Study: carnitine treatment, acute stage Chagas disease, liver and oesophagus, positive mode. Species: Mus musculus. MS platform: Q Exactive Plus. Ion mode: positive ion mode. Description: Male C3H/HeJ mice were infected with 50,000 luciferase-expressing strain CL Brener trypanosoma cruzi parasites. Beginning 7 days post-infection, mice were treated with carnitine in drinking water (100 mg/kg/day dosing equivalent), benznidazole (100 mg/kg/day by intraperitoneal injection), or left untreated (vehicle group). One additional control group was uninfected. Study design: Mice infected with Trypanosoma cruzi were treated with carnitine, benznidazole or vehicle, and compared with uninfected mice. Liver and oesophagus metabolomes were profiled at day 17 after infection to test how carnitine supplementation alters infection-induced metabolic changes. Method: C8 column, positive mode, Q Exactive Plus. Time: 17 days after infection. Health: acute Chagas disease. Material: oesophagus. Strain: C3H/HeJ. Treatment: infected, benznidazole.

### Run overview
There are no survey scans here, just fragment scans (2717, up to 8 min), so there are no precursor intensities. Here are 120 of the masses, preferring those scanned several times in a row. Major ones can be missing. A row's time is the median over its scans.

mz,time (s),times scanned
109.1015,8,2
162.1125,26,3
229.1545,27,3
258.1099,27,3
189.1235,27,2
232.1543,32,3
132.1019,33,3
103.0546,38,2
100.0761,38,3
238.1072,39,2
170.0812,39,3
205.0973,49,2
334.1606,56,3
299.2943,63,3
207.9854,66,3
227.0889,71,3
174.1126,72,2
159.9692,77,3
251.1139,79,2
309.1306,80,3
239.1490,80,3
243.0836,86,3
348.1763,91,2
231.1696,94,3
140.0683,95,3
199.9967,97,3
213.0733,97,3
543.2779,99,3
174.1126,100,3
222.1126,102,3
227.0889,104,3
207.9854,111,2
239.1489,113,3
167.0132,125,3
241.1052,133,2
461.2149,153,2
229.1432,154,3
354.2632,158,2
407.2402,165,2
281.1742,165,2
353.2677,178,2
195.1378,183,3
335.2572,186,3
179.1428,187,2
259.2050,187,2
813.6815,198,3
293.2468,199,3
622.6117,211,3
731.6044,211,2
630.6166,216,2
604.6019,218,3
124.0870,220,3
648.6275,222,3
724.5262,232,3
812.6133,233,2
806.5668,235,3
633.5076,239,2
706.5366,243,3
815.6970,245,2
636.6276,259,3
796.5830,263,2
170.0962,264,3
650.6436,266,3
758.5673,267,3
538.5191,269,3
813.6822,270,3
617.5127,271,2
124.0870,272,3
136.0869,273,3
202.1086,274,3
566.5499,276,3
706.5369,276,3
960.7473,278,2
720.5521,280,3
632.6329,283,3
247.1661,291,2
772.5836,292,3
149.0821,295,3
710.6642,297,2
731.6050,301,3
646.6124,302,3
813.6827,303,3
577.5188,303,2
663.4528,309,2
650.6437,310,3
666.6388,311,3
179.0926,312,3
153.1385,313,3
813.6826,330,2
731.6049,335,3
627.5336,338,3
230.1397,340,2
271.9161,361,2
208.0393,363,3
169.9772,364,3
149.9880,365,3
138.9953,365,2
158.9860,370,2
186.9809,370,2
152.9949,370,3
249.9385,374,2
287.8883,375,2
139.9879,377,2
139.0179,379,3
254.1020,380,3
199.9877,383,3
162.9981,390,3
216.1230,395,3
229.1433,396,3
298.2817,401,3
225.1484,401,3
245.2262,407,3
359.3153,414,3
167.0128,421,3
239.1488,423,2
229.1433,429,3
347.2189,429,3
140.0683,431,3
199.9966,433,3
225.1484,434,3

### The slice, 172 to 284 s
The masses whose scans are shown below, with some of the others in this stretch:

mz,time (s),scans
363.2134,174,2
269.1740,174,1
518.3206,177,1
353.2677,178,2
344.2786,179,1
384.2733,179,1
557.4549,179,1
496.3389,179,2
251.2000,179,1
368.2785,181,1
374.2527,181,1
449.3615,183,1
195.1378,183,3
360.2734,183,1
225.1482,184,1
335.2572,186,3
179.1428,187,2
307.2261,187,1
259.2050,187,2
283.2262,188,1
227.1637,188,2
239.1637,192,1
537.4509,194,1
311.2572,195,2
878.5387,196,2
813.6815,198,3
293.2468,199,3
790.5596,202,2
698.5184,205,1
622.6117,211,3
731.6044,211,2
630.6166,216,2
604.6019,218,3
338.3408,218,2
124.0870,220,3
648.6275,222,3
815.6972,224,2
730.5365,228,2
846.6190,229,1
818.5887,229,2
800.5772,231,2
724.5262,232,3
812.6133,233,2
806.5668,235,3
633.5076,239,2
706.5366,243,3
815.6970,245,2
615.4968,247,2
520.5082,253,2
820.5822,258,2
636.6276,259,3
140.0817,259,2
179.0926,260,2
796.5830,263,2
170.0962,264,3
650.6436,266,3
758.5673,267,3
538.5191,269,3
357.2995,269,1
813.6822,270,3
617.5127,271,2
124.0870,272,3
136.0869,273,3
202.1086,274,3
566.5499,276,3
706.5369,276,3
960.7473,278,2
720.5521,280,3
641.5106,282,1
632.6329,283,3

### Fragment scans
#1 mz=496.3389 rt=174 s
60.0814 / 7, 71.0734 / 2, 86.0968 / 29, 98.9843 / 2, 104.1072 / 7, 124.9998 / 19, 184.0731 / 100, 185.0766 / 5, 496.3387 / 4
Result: Lipid: LPC 16:0 (C24H50NO7P, [M+H]+).
Peak assignments: m/z 60.0814 C3H10N+; m/z 86.0968 C5H12N+; m/z 104.1072 C5H14NO+; m/z 124.9998 C2H6O4P+; m/z 184.0731 C5H15NO4P+; m/z 496.3387 C24H51NO7P+ (precursor)

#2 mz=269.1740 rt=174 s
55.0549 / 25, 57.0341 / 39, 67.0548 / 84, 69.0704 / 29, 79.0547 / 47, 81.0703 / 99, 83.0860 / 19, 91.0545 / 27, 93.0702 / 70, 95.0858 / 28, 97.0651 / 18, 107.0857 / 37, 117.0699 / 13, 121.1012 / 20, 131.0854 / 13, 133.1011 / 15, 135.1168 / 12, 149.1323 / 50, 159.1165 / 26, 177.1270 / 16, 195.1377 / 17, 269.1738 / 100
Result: Composition C15H25O4+; not identified further. (p = 1.00).
Peak assignments: m/z 55.0549 C4H7+; m/z 57.0341 C3H5O+; m/z 67.0548 C5H7+; m/z 69.0704 C5H9+; m/z 79.0547 C6H7+; m/z 81.0703 C6H9+; m/z 83.0860 C6H11+; m/z 91.0545 C7H7+; m/z 93.0702 C7H9+; m/z 95.0858 C7H11+; m/z 97.0651 C6H9O+; m/z 107.0857 C8H11+; m/z 117.0699 C9H9+; m/z 131.0854 C10H11+; m/z 133.1011 C10H13+; m/z 135.1168 C10H15+; m/z 149.1323 C11H17+; m/z 159.1165 C12H15+; m/z 177.1270 C12H17O+; m/z 195.1377 C12H19O2+; m/z 269.1738 C15H25O4+ (precursor)

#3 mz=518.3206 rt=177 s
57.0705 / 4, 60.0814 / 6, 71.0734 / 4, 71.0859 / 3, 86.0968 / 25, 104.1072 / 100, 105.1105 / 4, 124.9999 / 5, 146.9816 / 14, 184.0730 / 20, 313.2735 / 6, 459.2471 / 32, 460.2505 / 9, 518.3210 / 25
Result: Appears at about the same time as scan 1, and together they fit one molecule, C24H50NO7P, as [M+H]+ there and [M+Na]+ here. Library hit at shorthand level: LPC 16:0 | C24H50NO7P | [M+Na]+. (lysophosphatidylcholine).
Peak assignments: m/z 57.0705 C4H9+; m/z 60.0814 C3H10N+; m/z 71.0859 C5H11+; m/z 86.0968 C5H12N+; m/z 104.1072 C5H14NO+; m/z 146.9816 C2H5NaO4P+; m/z 313.2735 C19H37O3+; m/z 459.2471 C21H41NaO7P+; m/z 518.3210 C24H50NNaO7P+ (precursor)

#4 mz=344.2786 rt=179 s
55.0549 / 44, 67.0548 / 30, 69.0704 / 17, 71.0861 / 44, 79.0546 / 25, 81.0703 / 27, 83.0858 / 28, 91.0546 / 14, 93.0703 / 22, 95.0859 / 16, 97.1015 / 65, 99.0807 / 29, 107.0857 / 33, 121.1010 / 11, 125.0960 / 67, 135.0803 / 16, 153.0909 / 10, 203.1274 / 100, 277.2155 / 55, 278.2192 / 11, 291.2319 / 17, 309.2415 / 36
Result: Composition C19H38NO4+; not identified further. (p = 0.97). Likely class: Fatty Acyls.
Peak assignments: m/z 55.0549 C4H7+; m/z 67.0548 C5H7+; m/z 69.0704 C5H9+; m/z 71.0861 C5H11+; m/z 79.0546 C6H7+; m/z 81.0703 C6H9+; m/z 83.0858 C6H11+; m/z 91.0546 C7H7+; m/z 93.0703 C7H9+; m/z 95.0859 C7H11+; m/z 97.1015 C7H13+; m/z 99.0807 C6H11O+; m/z 107.0857 C8H11+; m/z 125.0960 C8H13O+; m/z 135.0803 C9H11O+; m/z 153.0909 C9H13O2+; m/z 203.1274 C10H19O4+; m/z 277.2155 C18H29O2+; m/z 291.2319 C19H31O2+

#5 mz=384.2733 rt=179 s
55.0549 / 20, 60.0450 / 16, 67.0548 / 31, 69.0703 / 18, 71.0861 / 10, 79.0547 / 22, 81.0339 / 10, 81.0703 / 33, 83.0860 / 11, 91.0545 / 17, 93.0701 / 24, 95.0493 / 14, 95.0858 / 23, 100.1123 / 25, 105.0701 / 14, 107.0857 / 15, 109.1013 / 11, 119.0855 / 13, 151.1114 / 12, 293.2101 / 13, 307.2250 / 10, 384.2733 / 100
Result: Composition C21H38NO5+; not identified further. (p = 0.95).
Peak assignments: m/z 55.0549 C4H7+; m/z 67.0548 C5H7+; m/z 69.0703 C5H9+; m/z 71.0861 C5H11+; m/z 79.0547 C6H7+; m/z 81.0339 C5H5O+; m/z 81.0703 C6H9+; m/z 83.0860 C6H11+; m/z 91.0545 C7H7+; m/z 93.0701 C7H9+; m/z 95.0493 C6H7O+; m/z 95.0858 C7H11+; m/z 105.0701 C8H9+; m/z 107.0857 C8H11+; m/z 109.1013 C8H13+; m/z 119.0855 C9H11+; m/z 151.1114 C10H15O+; m/z 384.2733 C21H38NO5+ (precursor)

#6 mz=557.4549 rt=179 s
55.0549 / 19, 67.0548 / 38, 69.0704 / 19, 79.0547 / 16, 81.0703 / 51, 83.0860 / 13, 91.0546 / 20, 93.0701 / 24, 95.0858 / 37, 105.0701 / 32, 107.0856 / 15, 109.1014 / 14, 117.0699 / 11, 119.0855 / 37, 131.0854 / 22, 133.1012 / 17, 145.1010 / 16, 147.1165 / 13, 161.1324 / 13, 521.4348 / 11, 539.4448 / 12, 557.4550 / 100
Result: Composition C36H61O4+; not identified further. (p = 1.00). Likely class: Fatty Acyls.
Peak assignments: m/z 55.0549 C4H7+; m/z 67.0548 C5H7+; m/z 69.0704 C5H9+; m/z 79.0547 C6H7+; m/z 81.0703 C6H9+; m/z 83.0860 C6H11+; m/z 91.0546 C7H7+; m/z 93.0701 C7H9+; m/z 95.0858 C7H11+; m/z 105.0701 C8H9+; m/z 107.0856 C8H11+; m/z 109.1014 C8H13+; m/z 117.0699 C9H9+; m/z 119.0855 C9H11+; m/z 131.0854 C10H11+; m/z 133.1012 C10H13+; m/z 145.1010 C11H13+; m/z 147.1165 C11H15+; m/z 161.1324 C12H17+; m/z 521.4348 C36H57O2+; m/z 539.4448 C36H59O3+; m/z 557.4550 C36H61O4+ (precursor)

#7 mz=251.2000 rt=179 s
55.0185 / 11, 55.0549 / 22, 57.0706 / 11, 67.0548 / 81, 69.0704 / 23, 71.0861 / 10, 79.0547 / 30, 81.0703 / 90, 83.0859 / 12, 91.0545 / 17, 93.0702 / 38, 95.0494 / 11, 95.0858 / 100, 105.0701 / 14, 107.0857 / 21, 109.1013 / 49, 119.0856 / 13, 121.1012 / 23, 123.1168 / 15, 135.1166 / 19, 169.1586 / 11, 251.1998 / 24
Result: Composition C16H27O2+; not identified further. (p = 1.00). Likely class: Fatty Acyls.
Peak assignments: m/z 55.0185 C3H3O+; m/z 55.0549 C4H7+; m/z 57.0706 C4H9+; m/z 67.0548 C5H7+; m/z 69.0704 C5H9+; m/z 71.0861 C5H11+; m/z 79.0547 C6H7+; m/z 81.0703 C6H9+; m/z 83.0859 C6H11+; m/z 91.0545 C7H7+; m/z 93.0702 C7H9+; m/z 95.0494 C6H7O+; m/z 95.0858 C7H11+; m/z 105.0701 C8H9+; m/z 107.0857 C8H11+; m/z 109.1013 C8H13+; m/z 119.0856 C9H11+; m/z 123.1168 C9H15+; m/z 135.1166 C10H15+; m/z 169.1586 C11H21O+; m/z 251.1998 C16H27O2+ (precursor)

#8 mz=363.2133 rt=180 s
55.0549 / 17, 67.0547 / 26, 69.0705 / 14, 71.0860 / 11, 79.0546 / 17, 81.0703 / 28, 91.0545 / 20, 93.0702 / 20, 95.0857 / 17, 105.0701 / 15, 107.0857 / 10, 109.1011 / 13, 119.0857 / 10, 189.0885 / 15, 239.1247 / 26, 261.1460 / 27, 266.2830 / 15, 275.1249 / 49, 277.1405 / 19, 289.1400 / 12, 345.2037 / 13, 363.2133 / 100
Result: Likely formula C19H32O5 ([M+Na]+, ion C19H32NaO5+). (p = 0.90).
Peak assignments: m/z 55.0549 C4H7+; m/z 67.0547 C5H7+; m/z 69.0705 C5H9+; m/z 71.0860 C5H11+; m/z 79.0546 C6H7+; m/z 81.0703 C6H9+; m/z 91.0545 C7H7+; m/z 93.0702 C7H9+; m/z 95.0857 C7H11+; m/z 105.0701 C8H9+; m/z 107.0857 C8H11+; m/z 109.1011 C8H13+; m/z 119.0857 C9H11+; m/z 189.0885 C10H14NaO2+; m/z 261.1460 C14H22NaO3+; m/z 275.1249 C14H20NaO4+; m/z 277.1405 C14H22NaO4+; m/z 345.2037 C19H30NaO4+; m/z 363.2133 C19H32NaO5+ (precursor)

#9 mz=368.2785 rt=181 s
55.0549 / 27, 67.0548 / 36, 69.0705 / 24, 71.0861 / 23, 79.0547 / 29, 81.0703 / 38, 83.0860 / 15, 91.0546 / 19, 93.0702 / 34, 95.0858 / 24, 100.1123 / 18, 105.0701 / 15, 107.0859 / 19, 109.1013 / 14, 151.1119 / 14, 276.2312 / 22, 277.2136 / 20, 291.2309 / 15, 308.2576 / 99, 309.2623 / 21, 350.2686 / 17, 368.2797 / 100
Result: Composition C21H38NO4+; not identified further. (p = 0.99).
Peak assignments: m/z 55.0549 C4H7+; m/z 67.0548 C5H7+; m/z 69.0705 C5H9+; m/z 71.0861 C5H11+; m/z 79.0547 C6H7+; m/z 81.0703 C6H9+; m/z 83.0860 C6H11+; m/z 91.0546 C7H7+; m/z 93.0702 C7H9+; m/z 95.0858 C7H11+; m/z 100.1123 C6H14N+; m/z 105.0701 C8H9+; m/z 107.0859 C8H11+; m/z 109.1013 C8H13+; m/z 151.1119 C10H15O+; m/z 308.2576 C19H34NO2+; m/z 350.2686 C21H36NO3+; m/z 368.2797 C21H38NO4+ (precursor)

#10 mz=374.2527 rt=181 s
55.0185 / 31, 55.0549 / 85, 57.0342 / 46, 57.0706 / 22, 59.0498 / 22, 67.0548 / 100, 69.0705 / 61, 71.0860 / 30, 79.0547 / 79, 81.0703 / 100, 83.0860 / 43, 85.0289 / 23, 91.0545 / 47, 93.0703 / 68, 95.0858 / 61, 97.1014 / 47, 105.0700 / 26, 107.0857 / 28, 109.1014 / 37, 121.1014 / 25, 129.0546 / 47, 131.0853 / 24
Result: Likely formula C19H32O6 ([M+NH4]+, ion C19H36NO6+). (p = 0.94).
Peak assignments: m/z 55.0185 C3H3O+; m/z 55.0549 C4H7+; m/z 57.0342 C3H5O+; m/z 57.0706 C4H9+; m/z 59.0498 C3H7O+; m/z 67.0548 C5H7+; m/z 69.0705 C5H9+; m/z 71.0860 C5H11+; m/z 79.0547 C6H7+; m/z 81.0703 C6H9+; m/z 83.0860 C6H11+; m/z 85.0289 C4H5O2+; m/z 91.0545 C7H7+; m/z 93.0703 C7H9+; m/z 95.0858 C7H11+; m/z 97.1014 C7H13+; m/z 105.0700 C8H9+; m/z 107.0857 C8H11+; m/z 109.1014 C8H13+; m/z 129.0546 C6H9O3+; m/z 131.0853 C10H11+

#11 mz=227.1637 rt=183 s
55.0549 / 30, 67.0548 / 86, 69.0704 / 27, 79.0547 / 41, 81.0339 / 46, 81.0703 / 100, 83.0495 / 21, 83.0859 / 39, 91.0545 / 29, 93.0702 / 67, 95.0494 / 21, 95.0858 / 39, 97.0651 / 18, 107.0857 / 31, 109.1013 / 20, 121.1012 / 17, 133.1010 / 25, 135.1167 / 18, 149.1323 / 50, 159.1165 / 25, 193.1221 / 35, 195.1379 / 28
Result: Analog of FA 18:3;O; mass difference -68.0626, -C5H8. Ion C13H23O3+, neutral C13H22O3. Treat the relationship as a lead only.
Peak assignments: m/z 55.0549 C4H7+; m/z 67.0548 C5H7+; m/z 69.0704 C5H9+; m/z 79.0547 C6H7+; m/z 81.0339 C5H5O+; m/z 81.0703 C6H9+; m/z 83.0495 C5H7O+; m/z 83.0859 C6H11+; m/z 91.0545 C7H7+; m/z 93.0702 C7H9+; m/z 95.0494 C6H7O+; m/z 95.0858 C7H11+; m/z 97.0651 C6H9O+; m/z 107.0857 C8H11+; m/z 109.1013 C8H13+; m/z 133.1010 C10H13+; m/z 135.1167 C10H15+; m/z 149.1323 C11H17+

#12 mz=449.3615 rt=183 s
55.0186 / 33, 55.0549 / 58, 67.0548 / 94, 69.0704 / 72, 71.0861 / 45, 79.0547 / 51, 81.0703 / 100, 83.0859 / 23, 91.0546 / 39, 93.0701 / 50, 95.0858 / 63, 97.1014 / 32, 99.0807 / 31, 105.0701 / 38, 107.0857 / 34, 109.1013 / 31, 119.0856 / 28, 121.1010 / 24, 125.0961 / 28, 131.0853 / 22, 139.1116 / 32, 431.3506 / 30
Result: Ion formula probably C28H49O4+. (p = 0.82).
Peak assignments: m/z 55.0186 C3H3O+; m/z 55.0549 C4H7+; m/z 67.0548 C5H7+; m/z 69.0704 C5H9+; m/z 71.0861 C5H11+; m/z 79.0547 C6H7+; m/z 81.0703 C6H9+; m/z 83.0859 C6H11+; m/z 91.0546 C7H7+; m/z 93.0701 C7H9+; m/z 95.0858 C7H11+; m/z 97.1014 C7H13+; m/z 99.0807 C6H11O+; m/z 105.0701 C8H9+; m/z 107.0857 C8H11+; m/z 109.1013 C8H13+; m/z 119.0856 C9H11+; m/z 125.0961 C8H13O+; m/z 131.0853 C10H11+; m/z 139.1116 C9H15O+

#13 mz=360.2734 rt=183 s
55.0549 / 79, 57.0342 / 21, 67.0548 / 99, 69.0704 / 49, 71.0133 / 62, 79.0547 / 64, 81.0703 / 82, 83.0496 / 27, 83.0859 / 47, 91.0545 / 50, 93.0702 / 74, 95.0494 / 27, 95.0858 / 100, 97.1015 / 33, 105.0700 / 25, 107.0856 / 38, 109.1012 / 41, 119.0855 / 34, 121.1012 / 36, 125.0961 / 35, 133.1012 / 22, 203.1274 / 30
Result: Composition C19H38NO5+; not identified further. (p = 0.93).
Peak assignments: m/z 55.0549 C4H7+; m/z 57.0342 C3H5O+; m/z 67.0548 C5H7+; m/z 69.0704 C5H9+; m/z 71.0133 C3H3O2+; m/z 79.0547 C6H7+; m/z 81.0703 C6H9+; m/z 83.0496 C5H7O+; m/z 83.0859 C6H11+; m/z 91.0545 C7H7+; m/z 93.0702 C7H9+; m/z 95.0494 C6H7O+; m/z 95.0858 C7H11+; m/z 97.1015 C7H13+; m/z 105.0700 C8H9+; m/z 107.0856 C8H11+; m/z 109.1012 C8H13+; m/z 119.0855 C9H11+; m/z 125.0961 C8H13O+; m/z 133.1012 C10H13+; m/z 203.1274 C10H19O4+

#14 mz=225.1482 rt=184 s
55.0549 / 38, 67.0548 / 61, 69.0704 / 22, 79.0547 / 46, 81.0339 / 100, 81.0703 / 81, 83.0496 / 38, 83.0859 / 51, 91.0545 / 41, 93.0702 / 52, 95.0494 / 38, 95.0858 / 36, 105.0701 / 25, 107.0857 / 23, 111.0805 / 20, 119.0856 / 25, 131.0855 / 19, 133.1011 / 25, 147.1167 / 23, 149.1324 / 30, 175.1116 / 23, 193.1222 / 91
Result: Composition C13H21O3+; not identified further. (p = 1.00). Likely class: Fatty Acyls.
Peak assignments: m/z 55.0549 C4H7+; m/z 67.0548 C5H7+; m/z 69.0704 C5H9+; m/z 79.0547 C6H7+; m/z 81.0339 C5H5O+; m/z 81.0703 C6H9+; m/z 83.0496 C5H7O+; m/z 83.0859 C6H11+; m/z 91.0545 C7H7+; m/z 93.0702 C7H9+; m/z 95.0494 C6H7O+; m/z 95.0858 C7H11+; m/z 105.0701 C8H9+; m/z 107.0857 C8H11+; m/z 111.0805 C7H11O+; m/z 119.0856 C9H11+; m/z 131.0855 C10H11+; m/z 133.1011 C10H13+; m/z 147.1167 C11H15+; m/z 149.1324 C11H17+; m/z 175.1116 C12H15O+; m/z 193.1222 C12H17O2+

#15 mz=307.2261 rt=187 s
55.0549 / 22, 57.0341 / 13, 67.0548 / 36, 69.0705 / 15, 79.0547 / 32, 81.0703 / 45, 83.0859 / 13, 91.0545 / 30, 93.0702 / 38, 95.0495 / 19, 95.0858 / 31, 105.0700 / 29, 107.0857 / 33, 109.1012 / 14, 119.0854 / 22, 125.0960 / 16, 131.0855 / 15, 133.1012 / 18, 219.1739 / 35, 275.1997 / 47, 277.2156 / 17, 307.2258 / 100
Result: Composition C19H31O3+; not identified further. (p = 1.00).
Peak assignments: m/z 55.0549 C4H7+; m/z 57.0341 C3H5O+; m/z 67.0548 C5H7+; m/z 69.0705 C5H9+; m/z 79.0547 C6H7+; m/z 81.0703 C6H9+; m/z 83.0859 C6H11+; m/z 91.0545 C7H7+; m/z 93.0702 C7H9+; m/z 95.0495 C6H7O+; m/z 95.0858 C7H11+; m/z 105.0700 C8H9+; m/z 107.0857 C8H11+; m/z 109.1012 C8H13+; m/z 119.0854 C9H11+; m/z 125.0960 C8H13O+; m/z 131.0855 C10H11+; m/z 133.1012 C10H13+; m/z 219.1739 C15H23O+; m/z 277.2156 C18H29O2+; m/z 307.2258 C19H31O3+ (precursor)
Possible structures for C19H30O3 [M+H]+ (probability): CCC=CCC1C(=O)C=CC1CCCCCCCC(=O)OC: 0.10; other: 0.90

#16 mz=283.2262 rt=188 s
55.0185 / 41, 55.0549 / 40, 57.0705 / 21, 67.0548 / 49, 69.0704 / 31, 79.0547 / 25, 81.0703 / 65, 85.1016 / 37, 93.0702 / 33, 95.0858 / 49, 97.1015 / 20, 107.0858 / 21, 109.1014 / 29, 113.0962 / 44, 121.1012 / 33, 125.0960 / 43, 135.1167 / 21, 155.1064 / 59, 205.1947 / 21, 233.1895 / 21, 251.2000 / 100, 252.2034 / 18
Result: Tentatively the lipid FA 16:2;O methyl ester (C17H30O3, [M+H]+). (p = 0.50).
Peak assignments: m/z 55.0185 C3H3O+; m/z 55.0549 C4H7+; m/z 57.0705 C4H9+; m/z 67.0548 C5H7+; m/z 69.0704 C5H9+; m/z 79.0547 C6H7+; m/z 81.0703 C6H9+; m/z 85.1016 C6H13+; m/z 93.0702 C7H9+; m/z 95.0858 C7H11+; m/z 97.1015 C7H13+; m/z 107.0858 C8H11+; m/z 109.1014 C8H13+; m/z 113.0962 C7H13O+; m/z 125.0960 C8H13O+; m/z 135.1167 C10H15+; m/z 155.1064 C9H15O2+; m/z 205.1947 C15H25+; m/z 233.1895 C16H25O+; m/z 251.2000 C16H27O2+

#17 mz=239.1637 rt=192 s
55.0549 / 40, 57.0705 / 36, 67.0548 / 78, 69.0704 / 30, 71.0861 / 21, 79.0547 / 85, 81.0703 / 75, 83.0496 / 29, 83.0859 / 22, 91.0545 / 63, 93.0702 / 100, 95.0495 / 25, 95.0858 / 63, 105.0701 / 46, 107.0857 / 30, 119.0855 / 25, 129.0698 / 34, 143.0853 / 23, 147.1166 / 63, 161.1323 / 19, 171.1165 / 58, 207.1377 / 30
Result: Likely formula C14H22O3 ([M+H]+, ion C14H23O3+). (p = 0.75).
Peak assignments: m/z 55.0549 C4H7+; m/z 57.0705 C4H9+; m/z 67.0548 C5H7+; m/z 69.0704 C5H9+; m/z 71.0861 C5H11+; m/z 79.0547 C6H7+; m/z 81.0703 C6H9+; m/z 83.0496 C5H7O+; m/z 83.0859 C6H11+; m/z 91.0545 C7H7+; m/z 93.0702 C7H9+; m/z 95.0495 C6H7O+; m/z 95.0858 C7H11+; m/z 105.0701 C8H9+; m/z 107.0857 C8H11+; m/z 119.0855 C9H11+; m/z 129.0698 C10H9+; m/z 143.0853 C11H11+; m/z 147.1166 C11H15+; m/z 161.1323 C12H17+; m/z 171.1165 C13H15+; m/z 207.1377 C13H19O2+

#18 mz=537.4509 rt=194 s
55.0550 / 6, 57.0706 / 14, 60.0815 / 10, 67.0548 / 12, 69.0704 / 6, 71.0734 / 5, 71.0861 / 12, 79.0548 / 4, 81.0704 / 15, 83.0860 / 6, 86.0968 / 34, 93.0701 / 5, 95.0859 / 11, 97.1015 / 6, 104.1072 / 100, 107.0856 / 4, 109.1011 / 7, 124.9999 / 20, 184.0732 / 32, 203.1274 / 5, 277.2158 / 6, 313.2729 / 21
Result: Small ions: 109.1011 C8H13+, 104.1072 C5H14NO+, 97.1015 C7H13+, 95.0859 C7H11+, 86.0968 C5H12N+, 83.0860 C6H11+, 81.0704 C6H9+, 71.0861 C5H11+, 69.0704 C5H9+, 67.0548 C5H7+, 60.0815 C3H10N+, 57.0706 C4H9+, 55.0550 C4H7+. Commonly read as 104.1072 (choline), though other structures fit.

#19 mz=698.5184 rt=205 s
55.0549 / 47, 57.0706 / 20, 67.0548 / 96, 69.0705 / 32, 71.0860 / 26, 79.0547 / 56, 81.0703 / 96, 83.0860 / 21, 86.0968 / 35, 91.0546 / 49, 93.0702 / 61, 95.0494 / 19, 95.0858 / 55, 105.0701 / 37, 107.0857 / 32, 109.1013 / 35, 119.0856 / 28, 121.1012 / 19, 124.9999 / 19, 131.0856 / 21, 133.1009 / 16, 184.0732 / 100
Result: Small ions: 133.1009 C10H13+, 131.0856 C10H11+, 119.0856 C9H11+, 109.1013 C8H13+, 107.0857 C8H11+, 105.0701 C8H9+, 95.0858 C7H11+, 95.0494 C6H7O+, 93.0702 C7H9+, 91.0546 C7H7+, 86.0968 C5H12N+, 83.0860 C6H11+, 81.0703 C6H9+, 79.0547 C6H7+, 71.0860 C5H11+, 69.0705 C5H9+, 67.0548 C5H7+, 57.0706 C4H9+, 55.0549 C4H7+. Commonly read as 91.0546 (benzyl or tropylium), though other structures fit.

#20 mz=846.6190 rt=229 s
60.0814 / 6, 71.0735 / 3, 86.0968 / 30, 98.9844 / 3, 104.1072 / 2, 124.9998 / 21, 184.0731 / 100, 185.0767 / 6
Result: Likely the lipid PS 40:1 (C46H88NO10P, [M+H]+). (p = 0.79).
Peak assignments: m/z 60.0814 C3H10N+; m/z 86.0968 C5H12N+; m/z 124.9998 C2H6O4P+; m/z 184.0731 C5H15NO4P+

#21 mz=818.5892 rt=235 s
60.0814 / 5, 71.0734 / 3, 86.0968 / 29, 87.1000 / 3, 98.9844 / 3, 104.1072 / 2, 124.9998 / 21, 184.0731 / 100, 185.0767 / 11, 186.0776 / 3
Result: Tentatively the lipid PC 36:2;O2 (C44H84NO10P, [M+H]+). (p = 0.68).
Peak assignments: m/z 60.0814 C3H10N+; m/z 86.0968 C5H12N+; m/z 124.9998 C2H6O4P+; m/z 184.0731 C5H15NO4P+

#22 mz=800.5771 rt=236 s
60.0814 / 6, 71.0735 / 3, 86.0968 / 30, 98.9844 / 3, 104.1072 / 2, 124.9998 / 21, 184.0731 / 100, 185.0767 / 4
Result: Comes out with scan 21, and together they fit one molecule, C44H84NO10P, as [M+H]+ there and [M+H-H2O]+ here. The ion is then C44H83NO9P+.
Peak assignments: m/z 60.0814 C3H10N+; m/z 86.0968 C5H12N+; m/z 124.9998 C2H6O4P+; m/z 184.0731 C5H15NO4P+

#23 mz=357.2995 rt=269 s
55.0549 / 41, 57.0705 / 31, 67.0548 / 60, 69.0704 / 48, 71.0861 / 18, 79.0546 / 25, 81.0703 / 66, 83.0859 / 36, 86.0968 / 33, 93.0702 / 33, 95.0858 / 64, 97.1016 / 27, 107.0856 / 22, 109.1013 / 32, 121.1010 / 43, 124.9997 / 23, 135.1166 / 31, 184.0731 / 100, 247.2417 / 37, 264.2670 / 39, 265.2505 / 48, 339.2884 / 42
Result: Small ions: 135.1166 C10H15+, 109.1013 C8H13+, 107.0856 C8H11+, 97.1016 C7H13+, 95.0858 C7H11+, 93.0702 C7H9+, 86.0968 C5H12N+, 83.0859 C6H11+, 81.0703 C6H9+, 79.0546 C6H7+, 71.0861 C5H11+, 69.0704 C5H9+, 67.0548 C5H7+, 57.0705 C4H9+, 55.0549 C4H7+.

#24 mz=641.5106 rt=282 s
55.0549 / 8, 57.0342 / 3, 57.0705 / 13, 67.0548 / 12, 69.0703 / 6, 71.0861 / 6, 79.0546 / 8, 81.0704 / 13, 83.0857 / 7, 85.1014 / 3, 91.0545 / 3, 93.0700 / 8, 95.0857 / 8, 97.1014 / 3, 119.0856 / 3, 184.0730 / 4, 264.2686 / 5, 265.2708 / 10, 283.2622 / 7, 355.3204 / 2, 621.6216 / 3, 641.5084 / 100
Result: Small ions: 119.0856 C9H11+, 97.1014 C7H13+, 95.0857 C7H11+, 93.0700 C7H9+, 91.0545 C7H7+, 85.1014 C6H13+, 83.0857 C6H11+, 81.0704 C6H9+, 79.0546 C6H7+, 71.0861 C5H11+, 69.0703 C5H9+, 67.0548 C5H7+, 57.0705 C4H9+, 57.0342 C3H5O+, 55.0549 C4H7+. Commonly read as 91.0545 (benzyl or tropylium), though other structures fit. Tentative formulas, best first: C36H69N2O7+, score 0.11.

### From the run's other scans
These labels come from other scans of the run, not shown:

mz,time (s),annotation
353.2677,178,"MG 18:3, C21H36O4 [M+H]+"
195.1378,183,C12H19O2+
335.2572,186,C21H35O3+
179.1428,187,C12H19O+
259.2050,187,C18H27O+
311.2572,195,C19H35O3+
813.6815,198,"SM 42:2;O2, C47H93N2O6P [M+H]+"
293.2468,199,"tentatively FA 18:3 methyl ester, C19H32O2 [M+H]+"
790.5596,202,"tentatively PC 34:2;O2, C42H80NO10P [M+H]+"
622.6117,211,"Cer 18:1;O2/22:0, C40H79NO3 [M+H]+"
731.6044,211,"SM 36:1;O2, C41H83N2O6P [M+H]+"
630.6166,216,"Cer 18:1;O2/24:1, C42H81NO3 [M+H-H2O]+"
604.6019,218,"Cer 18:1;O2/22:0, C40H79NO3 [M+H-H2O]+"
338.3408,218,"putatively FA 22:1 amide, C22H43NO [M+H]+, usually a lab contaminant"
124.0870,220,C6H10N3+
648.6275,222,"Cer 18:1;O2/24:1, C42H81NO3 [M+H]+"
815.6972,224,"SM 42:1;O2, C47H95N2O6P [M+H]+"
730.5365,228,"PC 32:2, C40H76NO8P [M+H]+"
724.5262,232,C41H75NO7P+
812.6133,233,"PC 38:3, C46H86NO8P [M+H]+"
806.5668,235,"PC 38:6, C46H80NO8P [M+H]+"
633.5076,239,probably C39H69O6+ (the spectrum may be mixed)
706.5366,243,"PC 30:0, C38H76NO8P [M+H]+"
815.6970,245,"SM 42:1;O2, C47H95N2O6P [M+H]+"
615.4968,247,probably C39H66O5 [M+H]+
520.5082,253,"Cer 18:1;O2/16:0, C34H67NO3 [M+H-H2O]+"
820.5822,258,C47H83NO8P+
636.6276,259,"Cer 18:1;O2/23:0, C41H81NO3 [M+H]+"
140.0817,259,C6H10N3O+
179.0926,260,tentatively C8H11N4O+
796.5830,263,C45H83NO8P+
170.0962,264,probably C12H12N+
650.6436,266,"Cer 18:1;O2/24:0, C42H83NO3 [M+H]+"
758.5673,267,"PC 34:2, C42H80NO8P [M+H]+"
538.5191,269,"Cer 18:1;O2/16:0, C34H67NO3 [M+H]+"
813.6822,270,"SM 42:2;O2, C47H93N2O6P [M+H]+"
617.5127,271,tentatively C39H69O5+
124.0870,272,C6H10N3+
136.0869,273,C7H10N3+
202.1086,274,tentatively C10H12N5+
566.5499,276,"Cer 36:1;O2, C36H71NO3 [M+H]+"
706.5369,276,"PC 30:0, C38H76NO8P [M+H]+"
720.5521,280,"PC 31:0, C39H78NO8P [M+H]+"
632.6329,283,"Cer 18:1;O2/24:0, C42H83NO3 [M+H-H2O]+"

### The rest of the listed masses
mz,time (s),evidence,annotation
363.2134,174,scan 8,probably C19H32O5 [M+Na]+
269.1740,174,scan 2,C15H25O4+
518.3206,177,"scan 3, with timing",probably [M+Na]+ of the molecule that gives 496.3389 (LPC 16:0)
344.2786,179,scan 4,C19H38NO4+
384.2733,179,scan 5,C21H38NO5+
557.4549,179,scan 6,C36H61O4+
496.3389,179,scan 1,"LPC 16:0, C24H50NO7P [M+H]+"
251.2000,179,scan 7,C16H27O2+
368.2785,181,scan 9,C21H38NO4+
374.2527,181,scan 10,probably C19H32O6 [M+NH4]+
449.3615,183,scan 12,tentatively C28H49O4+
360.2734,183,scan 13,C19H38NO5+
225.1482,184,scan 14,C13H21O3+
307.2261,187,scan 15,C19H31O3+
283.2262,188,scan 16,"tentatively FA 16:2;O methyl ester, C17H30O3 [M+H]+"
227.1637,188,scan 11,C13H23O3+
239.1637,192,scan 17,probably C14H22O3 [M+H]+
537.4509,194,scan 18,not assigned
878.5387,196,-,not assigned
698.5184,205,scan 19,not assigned
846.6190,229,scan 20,"likely PS 40:1, C46H88NO10P [M+H]+"
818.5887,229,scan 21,"tentatively PC 36:2;O2, C44H84NO10P [M+H]+"
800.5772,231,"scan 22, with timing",probably [M+H-H2O]+ of the molecule that gives 818.5887 (tentatively PC 36:2;O2)
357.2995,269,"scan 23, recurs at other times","not assigned (perhaps background, or a peak's tail)"
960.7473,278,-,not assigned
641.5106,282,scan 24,not assigned

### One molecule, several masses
- At 179 s, 2 masses probably come from one molecule, LPC 16:0 (C24H50NO7P): 496.3389 [M+H]+ and 518.3206 [M+Na]+.
- At 229 s, 2 masses probably come from one molecule, tentatively PC 36:2;O2 (C44H84NO10P): 818.5887 [M+H]+ and 800.5772 [M+H-H2O]+.